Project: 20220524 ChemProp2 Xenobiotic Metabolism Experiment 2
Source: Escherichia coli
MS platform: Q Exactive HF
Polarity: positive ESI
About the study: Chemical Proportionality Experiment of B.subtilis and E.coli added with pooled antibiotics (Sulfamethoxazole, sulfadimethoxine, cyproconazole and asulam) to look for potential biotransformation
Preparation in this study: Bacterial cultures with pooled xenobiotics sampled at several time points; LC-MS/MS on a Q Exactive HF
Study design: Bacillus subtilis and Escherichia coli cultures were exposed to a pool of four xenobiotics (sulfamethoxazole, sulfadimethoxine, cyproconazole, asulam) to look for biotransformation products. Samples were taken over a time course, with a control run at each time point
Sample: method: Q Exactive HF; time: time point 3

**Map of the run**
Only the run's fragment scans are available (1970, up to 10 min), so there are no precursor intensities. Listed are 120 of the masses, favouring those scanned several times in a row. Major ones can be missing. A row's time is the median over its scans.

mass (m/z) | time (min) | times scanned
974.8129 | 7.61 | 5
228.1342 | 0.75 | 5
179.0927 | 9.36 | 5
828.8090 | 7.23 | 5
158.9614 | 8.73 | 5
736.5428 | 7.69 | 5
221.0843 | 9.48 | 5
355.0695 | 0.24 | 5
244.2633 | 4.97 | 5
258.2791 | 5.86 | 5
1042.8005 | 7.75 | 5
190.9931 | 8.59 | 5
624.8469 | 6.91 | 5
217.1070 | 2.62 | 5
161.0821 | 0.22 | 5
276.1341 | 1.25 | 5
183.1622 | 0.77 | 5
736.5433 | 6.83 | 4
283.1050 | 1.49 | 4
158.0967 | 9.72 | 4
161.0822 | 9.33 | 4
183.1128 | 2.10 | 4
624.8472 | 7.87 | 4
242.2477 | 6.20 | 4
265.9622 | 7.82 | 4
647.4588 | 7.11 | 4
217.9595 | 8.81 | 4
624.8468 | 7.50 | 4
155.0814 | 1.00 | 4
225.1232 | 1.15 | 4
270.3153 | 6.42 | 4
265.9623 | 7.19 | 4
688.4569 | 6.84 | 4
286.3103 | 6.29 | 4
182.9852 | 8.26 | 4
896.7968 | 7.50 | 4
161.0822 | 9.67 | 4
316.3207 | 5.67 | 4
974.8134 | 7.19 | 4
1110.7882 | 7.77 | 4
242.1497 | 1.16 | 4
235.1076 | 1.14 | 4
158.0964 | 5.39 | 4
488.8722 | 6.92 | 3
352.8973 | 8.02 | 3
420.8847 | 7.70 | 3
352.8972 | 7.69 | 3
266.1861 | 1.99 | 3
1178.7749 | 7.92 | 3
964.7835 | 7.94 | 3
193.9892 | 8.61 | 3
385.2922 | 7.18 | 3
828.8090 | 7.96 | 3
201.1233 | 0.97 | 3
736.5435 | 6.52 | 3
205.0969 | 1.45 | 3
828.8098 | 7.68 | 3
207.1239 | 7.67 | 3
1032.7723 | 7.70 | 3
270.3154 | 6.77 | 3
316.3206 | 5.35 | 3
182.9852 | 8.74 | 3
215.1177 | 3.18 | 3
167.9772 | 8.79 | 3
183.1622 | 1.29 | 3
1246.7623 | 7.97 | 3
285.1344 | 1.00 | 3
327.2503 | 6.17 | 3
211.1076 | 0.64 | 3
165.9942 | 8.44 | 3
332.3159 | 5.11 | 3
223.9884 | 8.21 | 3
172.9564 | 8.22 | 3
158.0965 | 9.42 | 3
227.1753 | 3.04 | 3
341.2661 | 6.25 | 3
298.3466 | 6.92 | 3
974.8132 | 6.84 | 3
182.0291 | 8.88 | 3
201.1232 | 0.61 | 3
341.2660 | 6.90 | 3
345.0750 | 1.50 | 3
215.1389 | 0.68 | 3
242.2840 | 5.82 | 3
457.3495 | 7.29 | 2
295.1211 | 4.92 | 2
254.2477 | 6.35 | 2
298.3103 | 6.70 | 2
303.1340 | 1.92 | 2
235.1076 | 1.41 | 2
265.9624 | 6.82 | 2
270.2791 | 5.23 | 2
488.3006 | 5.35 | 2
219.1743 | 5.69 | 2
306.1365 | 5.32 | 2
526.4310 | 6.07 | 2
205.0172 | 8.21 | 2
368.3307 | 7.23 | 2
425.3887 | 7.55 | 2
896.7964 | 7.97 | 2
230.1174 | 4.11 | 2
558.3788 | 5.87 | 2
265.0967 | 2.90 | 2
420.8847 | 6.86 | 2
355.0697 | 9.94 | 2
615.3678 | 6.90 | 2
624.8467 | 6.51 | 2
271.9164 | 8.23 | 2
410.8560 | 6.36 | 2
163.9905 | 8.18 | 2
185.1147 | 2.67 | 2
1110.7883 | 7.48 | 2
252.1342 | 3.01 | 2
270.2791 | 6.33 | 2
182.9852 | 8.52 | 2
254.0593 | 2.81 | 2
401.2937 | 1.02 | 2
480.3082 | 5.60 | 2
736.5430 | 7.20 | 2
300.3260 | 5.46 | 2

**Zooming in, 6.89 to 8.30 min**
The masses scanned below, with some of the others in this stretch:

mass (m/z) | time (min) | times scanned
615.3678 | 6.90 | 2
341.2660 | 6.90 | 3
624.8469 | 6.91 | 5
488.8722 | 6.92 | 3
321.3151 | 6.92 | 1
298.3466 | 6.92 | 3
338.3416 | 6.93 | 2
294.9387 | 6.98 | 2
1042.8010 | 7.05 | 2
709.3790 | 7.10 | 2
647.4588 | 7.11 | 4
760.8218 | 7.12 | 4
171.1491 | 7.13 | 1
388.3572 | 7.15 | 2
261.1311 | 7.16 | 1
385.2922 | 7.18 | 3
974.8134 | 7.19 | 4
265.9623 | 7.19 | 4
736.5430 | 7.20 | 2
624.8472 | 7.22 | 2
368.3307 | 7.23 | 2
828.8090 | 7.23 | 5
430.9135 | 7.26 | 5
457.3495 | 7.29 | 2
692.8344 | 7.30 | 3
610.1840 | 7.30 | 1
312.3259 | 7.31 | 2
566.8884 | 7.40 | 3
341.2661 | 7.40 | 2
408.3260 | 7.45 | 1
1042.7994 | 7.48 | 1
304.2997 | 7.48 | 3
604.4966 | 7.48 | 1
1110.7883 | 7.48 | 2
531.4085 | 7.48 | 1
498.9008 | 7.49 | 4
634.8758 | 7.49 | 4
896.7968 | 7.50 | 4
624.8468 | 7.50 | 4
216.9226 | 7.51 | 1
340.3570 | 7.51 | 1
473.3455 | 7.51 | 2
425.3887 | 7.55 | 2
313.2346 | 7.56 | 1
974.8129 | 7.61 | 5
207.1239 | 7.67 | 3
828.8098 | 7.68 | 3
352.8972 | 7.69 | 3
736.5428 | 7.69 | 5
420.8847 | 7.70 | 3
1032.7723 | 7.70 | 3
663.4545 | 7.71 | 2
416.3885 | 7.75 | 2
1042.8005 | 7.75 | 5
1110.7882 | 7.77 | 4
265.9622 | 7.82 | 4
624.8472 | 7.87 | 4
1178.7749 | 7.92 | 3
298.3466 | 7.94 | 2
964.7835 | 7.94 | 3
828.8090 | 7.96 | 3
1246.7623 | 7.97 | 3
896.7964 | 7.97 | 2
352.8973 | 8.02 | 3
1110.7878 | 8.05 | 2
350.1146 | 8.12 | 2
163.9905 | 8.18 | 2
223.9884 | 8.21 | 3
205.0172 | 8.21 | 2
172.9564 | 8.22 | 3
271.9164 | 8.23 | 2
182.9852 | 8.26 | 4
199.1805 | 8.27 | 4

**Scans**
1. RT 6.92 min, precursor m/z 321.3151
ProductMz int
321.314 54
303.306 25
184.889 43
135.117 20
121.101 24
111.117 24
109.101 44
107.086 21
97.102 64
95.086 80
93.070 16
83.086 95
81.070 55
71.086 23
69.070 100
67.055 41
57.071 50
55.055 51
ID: The ion is C22H41O+. Class: Fatty Acyls.
Peaks:
  55.055 C4H7+
  57.071 C4H9+
  67.055 C5H7+
  69.070 C5H9+
  71.086 C5H11+
  81.070 C6H9+
  83.086 C6H11+
  93.070 C7H9+
  95.086 C7H11+
  97.102 C7H13+
  107.086 C8H11+
  109.101 C8H13+
  111.117 C8H15+
  121.101 C9H13+
  135.117 C10H15+
  303.306 C22H39+
  321.314 C22H41O+ (precursor)

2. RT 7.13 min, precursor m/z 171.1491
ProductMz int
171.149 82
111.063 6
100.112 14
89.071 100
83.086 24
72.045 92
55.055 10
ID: Likely formula C9H18N2O ([M+H]+, ion C9H19N2O+).
Peaks:
  55.055 C4H7+
  72.045 C3H6NO+
  83.086 C6H11+
  89.071 C3H9N2O+
  100.112 C6H14N+
  171.149 C9H19N2O+ (precursor)
Candidates for C9H18N2O [M+H]+, with the chance of each:
  0.28 3-Cyclohexyl-1,1-dimethylurea, CN(C)C(=O)NC1CCCCC1
  0.72 other

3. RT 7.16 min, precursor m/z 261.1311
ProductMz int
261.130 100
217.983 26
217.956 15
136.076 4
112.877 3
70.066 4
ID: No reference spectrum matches. Formula: undetermined. By mass alone: 136.076 C8H10NO+, 70.066 C4H8N+. Commonly read as 136.076 (tyrosine immonium), though other structures fit.

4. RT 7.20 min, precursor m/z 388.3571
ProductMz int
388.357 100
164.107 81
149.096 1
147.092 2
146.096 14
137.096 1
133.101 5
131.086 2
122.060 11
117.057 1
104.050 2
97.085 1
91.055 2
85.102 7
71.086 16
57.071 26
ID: Likely formula C26H45NO ([M+H]+, ion C26H46NO+).
Peaks:
  57.071 C4H9+
  71.086 C5H11+
  85.102 C6H13+
  122.060 C7H8NO+
  133.101 C10H13+
  146.096 C10H12N+
  164.107 C10H14NO+
  388.357 C26H46NO+ (precursor)

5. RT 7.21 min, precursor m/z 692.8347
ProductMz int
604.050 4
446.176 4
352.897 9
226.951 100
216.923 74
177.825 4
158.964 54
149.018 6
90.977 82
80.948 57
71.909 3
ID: Likely inorganic or metal-containing ion.

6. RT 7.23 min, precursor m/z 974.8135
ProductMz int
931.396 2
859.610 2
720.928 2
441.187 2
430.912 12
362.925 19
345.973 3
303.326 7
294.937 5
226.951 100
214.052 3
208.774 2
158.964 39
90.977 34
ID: Likely salt cluster ion.

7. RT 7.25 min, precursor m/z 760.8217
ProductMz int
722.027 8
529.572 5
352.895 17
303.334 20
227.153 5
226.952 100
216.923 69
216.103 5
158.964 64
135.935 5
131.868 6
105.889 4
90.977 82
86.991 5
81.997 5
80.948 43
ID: Reads as salt cluster ion (C10H10O20ClNa12+).

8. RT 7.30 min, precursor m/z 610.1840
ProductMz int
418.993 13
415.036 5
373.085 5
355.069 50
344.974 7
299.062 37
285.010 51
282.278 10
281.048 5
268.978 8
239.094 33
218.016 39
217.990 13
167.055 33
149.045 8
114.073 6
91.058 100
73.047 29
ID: Likely siloxane background ion.

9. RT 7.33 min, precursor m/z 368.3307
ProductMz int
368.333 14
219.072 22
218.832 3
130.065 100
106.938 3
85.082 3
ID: Best ion formula, uncertain: C26H42N+.
Peaks:
  130.065 C9H8N+
  368.333 C26H42N+ (precursor)
Candidates for C26H41N [M+H]+, with the chance of each:
  0.12 1-tetradecyl-2,3,4,9-tetrahydro-1H-carbazole, CCCCCCCCCCCCCCC1CCCc2c1[nH]c1ccccc21
  0.05 2-tetradecyl-2,3,4,9-tetrahydro-1H-carbazole, CCCCCCCCCCCCCCC1CCc2c([nH]c3ccccc23)C1
  0.83 other

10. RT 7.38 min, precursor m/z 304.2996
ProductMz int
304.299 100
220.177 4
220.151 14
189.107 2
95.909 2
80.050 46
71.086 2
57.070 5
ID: The ion is C21H38N+. A better scan would help confirm this.
Peaks:
  57.070 C4H9+
  71.086 C5H11+
  80.050 C5H6N+
  304.299 C21H38N+ (precursor)

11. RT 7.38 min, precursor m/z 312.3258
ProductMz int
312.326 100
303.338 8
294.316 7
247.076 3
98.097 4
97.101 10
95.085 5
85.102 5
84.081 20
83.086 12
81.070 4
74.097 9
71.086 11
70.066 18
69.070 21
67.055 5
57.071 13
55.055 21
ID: Likely formula C20H41NO ([M+H]+, ion C20H42NO+).
Peaks:
  55.055 C4H7+
  57.071 C4H9+
  67.055 C5H7+
  69.070 C5H9+
  70.066 C4H8N+
  71.086 C5H11+
  74.097 C4H12N+
  81.070 C6H9+
  83.086 C6H11+
  84.081 C5H10N+
  85.102 C6H13+
  95.085 C7H11+
  97.101 C7H13+
  98.097 C6H12N+
  294.316 C20H40N+
  312.326 C20H42NO+ (precursor)

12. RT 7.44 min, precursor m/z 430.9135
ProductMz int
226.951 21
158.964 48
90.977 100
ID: Likely salt cluster ion.

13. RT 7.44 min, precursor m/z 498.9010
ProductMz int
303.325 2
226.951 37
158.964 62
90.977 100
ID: Likely salt cluster ion.

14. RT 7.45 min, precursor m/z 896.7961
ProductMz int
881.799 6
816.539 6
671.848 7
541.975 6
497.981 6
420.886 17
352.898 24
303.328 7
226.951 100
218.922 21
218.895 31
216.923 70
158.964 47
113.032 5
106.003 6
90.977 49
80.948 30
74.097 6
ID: Reads as salt cluster ion (C12H12O24ClNa14+).

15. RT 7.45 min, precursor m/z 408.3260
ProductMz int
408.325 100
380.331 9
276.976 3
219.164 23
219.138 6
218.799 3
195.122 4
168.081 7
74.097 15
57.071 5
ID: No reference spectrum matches. Formula: undetermined. Precursor loses CO to 380.331. By mass alone: 168.081 C12H10N+, 74.097 C4H12N+.

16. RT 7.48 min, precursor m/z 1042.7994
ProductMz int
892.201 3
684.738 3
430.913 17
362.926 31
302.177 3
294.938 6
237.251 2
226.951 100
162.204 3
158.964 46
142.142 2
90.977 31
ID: Likely salt cluster ion.

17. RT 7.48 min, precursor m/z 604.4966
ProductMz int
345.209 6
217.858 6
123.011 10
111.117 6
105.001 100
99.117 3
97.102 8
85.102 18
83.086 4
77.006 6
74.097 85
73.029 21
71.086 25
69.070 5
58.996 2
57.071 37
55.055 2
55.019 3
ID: Best ion formula, uncertain: C34H70NO5S+.
Peaks:
  57.071 C4H9+
  69.070 C5H9+
  71.086 C5H11+
  73.029 C3H5O2+
  77.006 C2H5OS+
  83.086 C6H11+
  85.102 C6H13+
  97.102 C7H13+
  105.001 C3H5O2S+
  111.117 C8H15+
  123.011 C3H7O3S+

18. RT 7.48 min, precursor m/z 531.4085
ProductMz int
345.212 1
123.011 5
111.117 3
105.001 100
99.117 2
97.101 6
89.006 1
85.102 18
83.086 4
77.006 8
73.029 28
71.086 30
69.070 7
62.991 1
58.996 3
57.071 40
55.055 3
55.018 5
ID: Likely CCCCCCCCCCCCOC(=O)CCSCCC(=O)OCCCCCCC(O)CCCCC or a close isomer (C30H58O5S, [M+H]+).
Peaks:
  55.018 C3H3O+
  57.071 C4H9+
  69.070 C5H9+
  71.086 C5H11+
  73.029 C3H5O2+
  77.006 C2H5OS+
  85.102 C6H13+
  97.101 C7H13+
  105.001 C3H5O2S+
  123.011 C3H7O3S+

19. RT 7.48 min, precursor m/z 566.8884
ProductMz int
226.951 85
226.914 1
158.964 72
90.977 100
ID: Likely salt cluster ion.

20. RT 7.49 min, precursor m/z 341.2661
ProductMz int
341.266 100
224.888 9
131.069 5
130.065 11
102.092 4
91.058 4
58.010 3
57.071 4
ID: The ion is C18H38NaO4+. This ion alone may not settle the call.

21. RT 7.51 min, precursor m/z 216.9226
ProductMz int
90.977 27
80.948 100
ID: Reads as salt cluster ion (C2H2O4ClNa4+).

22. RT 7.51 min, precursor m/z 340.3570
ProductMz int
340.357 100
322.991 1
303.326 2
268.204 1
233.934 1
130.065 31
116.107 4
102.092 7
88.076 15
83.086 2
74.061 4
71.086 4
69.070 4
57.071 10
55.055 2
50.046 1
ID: The ion is C22H46NO+. Class: Fatty Acyls.
Peaks:
  55.055 C4H7+
  57.071 C4H9+
  69.070 C5H9+
  71.086 C5H11+
  74.061 C3H8NO+
  83.086 C6H11+
  88.076 C4H10NO+
  102.092 C5H12NO+
  116.107 C6H14NO+
  340.357 C22H46NO+ (precursor)

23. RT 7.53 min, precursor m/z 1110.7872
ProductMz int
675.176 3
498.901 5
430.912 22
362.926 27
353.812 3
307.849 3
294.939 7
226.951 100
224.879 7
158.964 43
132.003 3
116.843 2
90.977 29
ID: Likely salt cluster ion.

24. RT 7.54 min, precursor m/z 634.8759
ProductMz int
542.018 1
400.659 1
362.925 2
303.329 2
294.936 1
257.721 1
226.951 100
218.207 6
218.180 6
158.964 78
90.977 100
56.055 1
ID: Likely salt cluster ion.

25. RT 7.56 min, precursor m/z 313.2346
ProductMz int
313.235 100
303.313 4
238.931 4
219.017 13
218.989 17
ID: The ion is C16H34NaO4+. This ion alone may not settle the call.

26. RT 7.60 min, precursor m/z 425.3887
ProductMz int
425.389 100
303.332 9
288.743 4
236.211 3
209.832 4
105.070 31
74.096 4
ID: Best ion formula, uncertain: C29H49N2+.
Peaks:
  74.096 C4H12N+
  105.070 C8H9+
  425.389 C29H49N2+ (precursor)
Candidates for C29H48N2 [M+H]+, with the chance of each:
  0.11 1-(3-benzylnonadecan-4-yl)imidazole, CCCCCCCCCCCCCCCC(C(CC)Cc1ccccc1)n1ccnc1
  0.04 1-(4-benzylnonadecan-5-yl)imidazole, CCCCCCCCCCCCCCC(C(CCC)Cc1ccccc1)n1ccnc1
  0.03 1-(3-benzyl-2-methyloctadecan-4-yl)imidazole, CCCCCCCCCCCCCCC(C(Cc1ccccc1)C(C)C)n1ccnc1
  0.03 1-(5-benzylnonadecan-6-yl)imidazole, CCCCCCCCCCCCCC(C(CCCC)Cc1ccccc1)n1ccnc1
  0.03 1-(10-benzylnonadecan-9-yl)imidazole, CCCCCCCCCC(Cc1ccccc1)C(CCCCCCCC)n1ccnc1
  0.76 other

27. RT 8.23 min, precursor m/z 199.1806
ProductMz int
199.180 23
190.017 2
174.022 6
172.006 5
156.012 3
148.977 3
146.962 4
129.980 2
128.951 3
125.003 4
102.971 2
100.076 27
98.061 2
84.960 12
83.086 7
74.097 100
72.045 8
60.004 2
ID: Likely formula C11H22N2O ([M+H]+, ion C11H23N2O+). Class: Organic carbonic acids and derivatives. A better scan would help confirm this.
Peaks:
  72.045 C3H6NO+
  74.097 C4H12N+
  83.086 C6H11+
  100.076 C5H10NO+
  199.180 C11H23N2O+ (precursor)
Candidates for C11H22N2O [M+H]+, with the chance of each:
  0.41 3-cyclohexyl-1,1-diethylurea, CCN(CC)C(=O)NC1CCCCC1
  0.59 other

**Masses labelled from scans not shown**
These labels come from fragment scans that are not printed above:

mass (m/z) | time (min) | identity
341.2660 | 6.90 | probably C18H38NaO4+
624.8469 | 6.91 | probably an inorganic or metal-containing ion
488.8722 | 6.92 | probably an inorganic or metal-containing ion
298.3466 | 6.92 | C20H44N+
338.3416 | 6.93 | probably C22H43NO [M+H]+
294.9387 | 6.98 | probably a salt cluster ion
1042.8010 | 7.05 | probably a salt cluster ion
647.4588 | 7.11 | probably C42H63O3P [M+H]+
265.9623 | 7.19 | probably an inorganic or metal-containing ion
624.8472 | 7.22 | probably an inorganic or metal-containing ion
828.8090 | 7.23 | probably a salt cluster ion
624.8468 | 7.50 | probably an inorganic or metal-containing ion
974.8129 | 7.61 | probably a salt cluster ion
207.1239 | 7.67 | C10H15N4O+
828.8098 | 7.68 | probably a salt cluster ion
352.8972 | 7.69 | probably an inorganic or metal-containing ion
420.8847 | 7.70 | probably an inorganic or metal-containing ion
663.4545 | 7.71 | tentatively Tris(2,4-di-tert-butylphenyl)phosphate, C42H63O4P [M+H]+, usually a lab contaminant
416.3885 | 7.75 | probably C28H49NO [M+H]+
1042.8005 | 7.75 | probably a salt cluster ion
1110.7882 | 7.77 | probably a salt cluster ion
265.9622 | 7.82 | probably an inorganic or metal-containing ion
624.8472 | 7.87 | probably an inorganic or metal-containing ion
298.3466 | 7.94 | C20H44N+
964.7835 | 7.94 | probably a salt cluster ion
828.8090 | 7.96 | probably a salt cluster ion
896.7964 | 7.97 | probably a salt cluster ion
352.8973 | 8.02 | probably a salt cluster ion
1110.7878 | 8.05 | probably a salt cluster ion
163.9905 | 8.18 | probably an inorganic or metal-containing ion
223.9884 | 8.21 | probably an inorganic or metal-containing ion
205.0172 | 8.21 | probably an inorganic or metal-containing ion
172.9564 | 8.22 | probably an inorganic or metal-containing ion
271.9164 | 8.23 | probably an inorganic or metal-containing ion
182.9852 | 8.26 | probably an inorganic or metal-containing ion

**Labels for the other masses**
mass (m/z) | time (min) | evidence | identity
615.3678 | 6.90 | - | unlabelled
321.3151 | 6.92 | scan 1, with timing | probably [M+H-NH3]+ of the molecule that gives 338.3416 (C22H43NO)
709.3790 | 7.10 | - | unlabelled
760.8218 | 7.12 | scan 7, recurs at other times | probably a salt cluster ion (perhaps background, or a peak's tail)
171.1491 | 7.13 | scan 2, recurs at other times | probably C9H18N2O [M+H]+ (perhaps background, or a peak's tail)
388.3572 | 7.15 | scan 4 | probably C26H45NO [M+H]+
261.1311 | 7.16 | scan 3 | unlabelled
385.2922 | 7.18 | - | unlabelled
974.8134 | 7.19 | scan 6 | probably a salt cluster ion
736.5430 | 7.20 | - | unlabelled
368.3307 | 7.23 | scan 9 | tentatively C26H42N+
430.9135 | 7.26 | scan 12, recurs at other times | probably a salt cluster ion (perhaps background, or a peak's tail)
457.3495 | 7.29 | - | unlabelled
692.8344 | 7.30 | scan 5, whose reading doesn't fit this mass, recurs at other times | unlabelled (perhaps background, or a peak's tail)
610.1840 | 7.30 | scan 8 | probably a siloxane background ion
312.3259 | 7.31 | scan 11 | probably C20H41NO [M+H]+
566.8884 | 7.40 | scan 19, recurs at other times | probably a salt cluster ion (perhaps background, or a peak's tail)
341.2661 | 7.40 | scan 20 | probably C18H38NaO4+
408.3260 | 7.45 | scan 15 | unlabelled
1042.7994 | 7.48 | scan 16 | probably a salt cluster ion
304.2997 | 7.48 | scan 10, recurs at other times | probably C21H38N+ (perhaps background, or a peak's tail)
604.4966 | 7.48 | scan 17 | tentatively C34H70NO5S+
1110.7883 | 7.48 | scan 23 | probably a salt cluster ion
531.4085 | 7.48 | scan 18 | likely CCCCCCCCCCCCOC(=O)CCSCCC(=O)OCCCCCCC(O)CCCCC or an isomer, C30H58O5S [M+H]+, usually a lab contaminant
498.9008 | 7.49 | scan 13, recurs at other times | probably a salt cluster ion (perhaps background, or a peak's tail)
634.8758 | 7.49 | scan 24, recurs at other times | probably a salt cluster ion (perhaps background, or a peak's tail)
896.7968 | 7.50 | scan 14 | probably a salt cluster ion
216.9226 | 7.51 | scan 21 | probably a salt cluster ion
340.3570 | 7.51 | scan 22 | C22H46NO+
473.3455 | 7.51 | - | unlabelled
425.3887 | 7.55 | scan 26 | tentatively C29H49N2+
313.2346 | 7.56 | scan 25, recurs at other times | probably C16H34NaO4+ (perhaps background, or a peak's tail)
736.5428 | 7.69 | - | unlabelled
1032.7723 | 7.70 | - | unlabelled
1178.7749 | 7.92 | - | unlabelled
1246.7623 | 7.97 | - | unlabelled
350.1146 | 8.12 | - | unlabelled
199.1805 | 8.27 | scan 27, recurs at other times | probably C11H22N2O [M+H]+ (perhaps background, or a peak's tail)

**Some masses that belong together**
- At 6.93 min, 2 masses probably come from one molecule, C22H43NO: 338.3416 [M+H]+ and 321.3151 [M+H-NH3]+.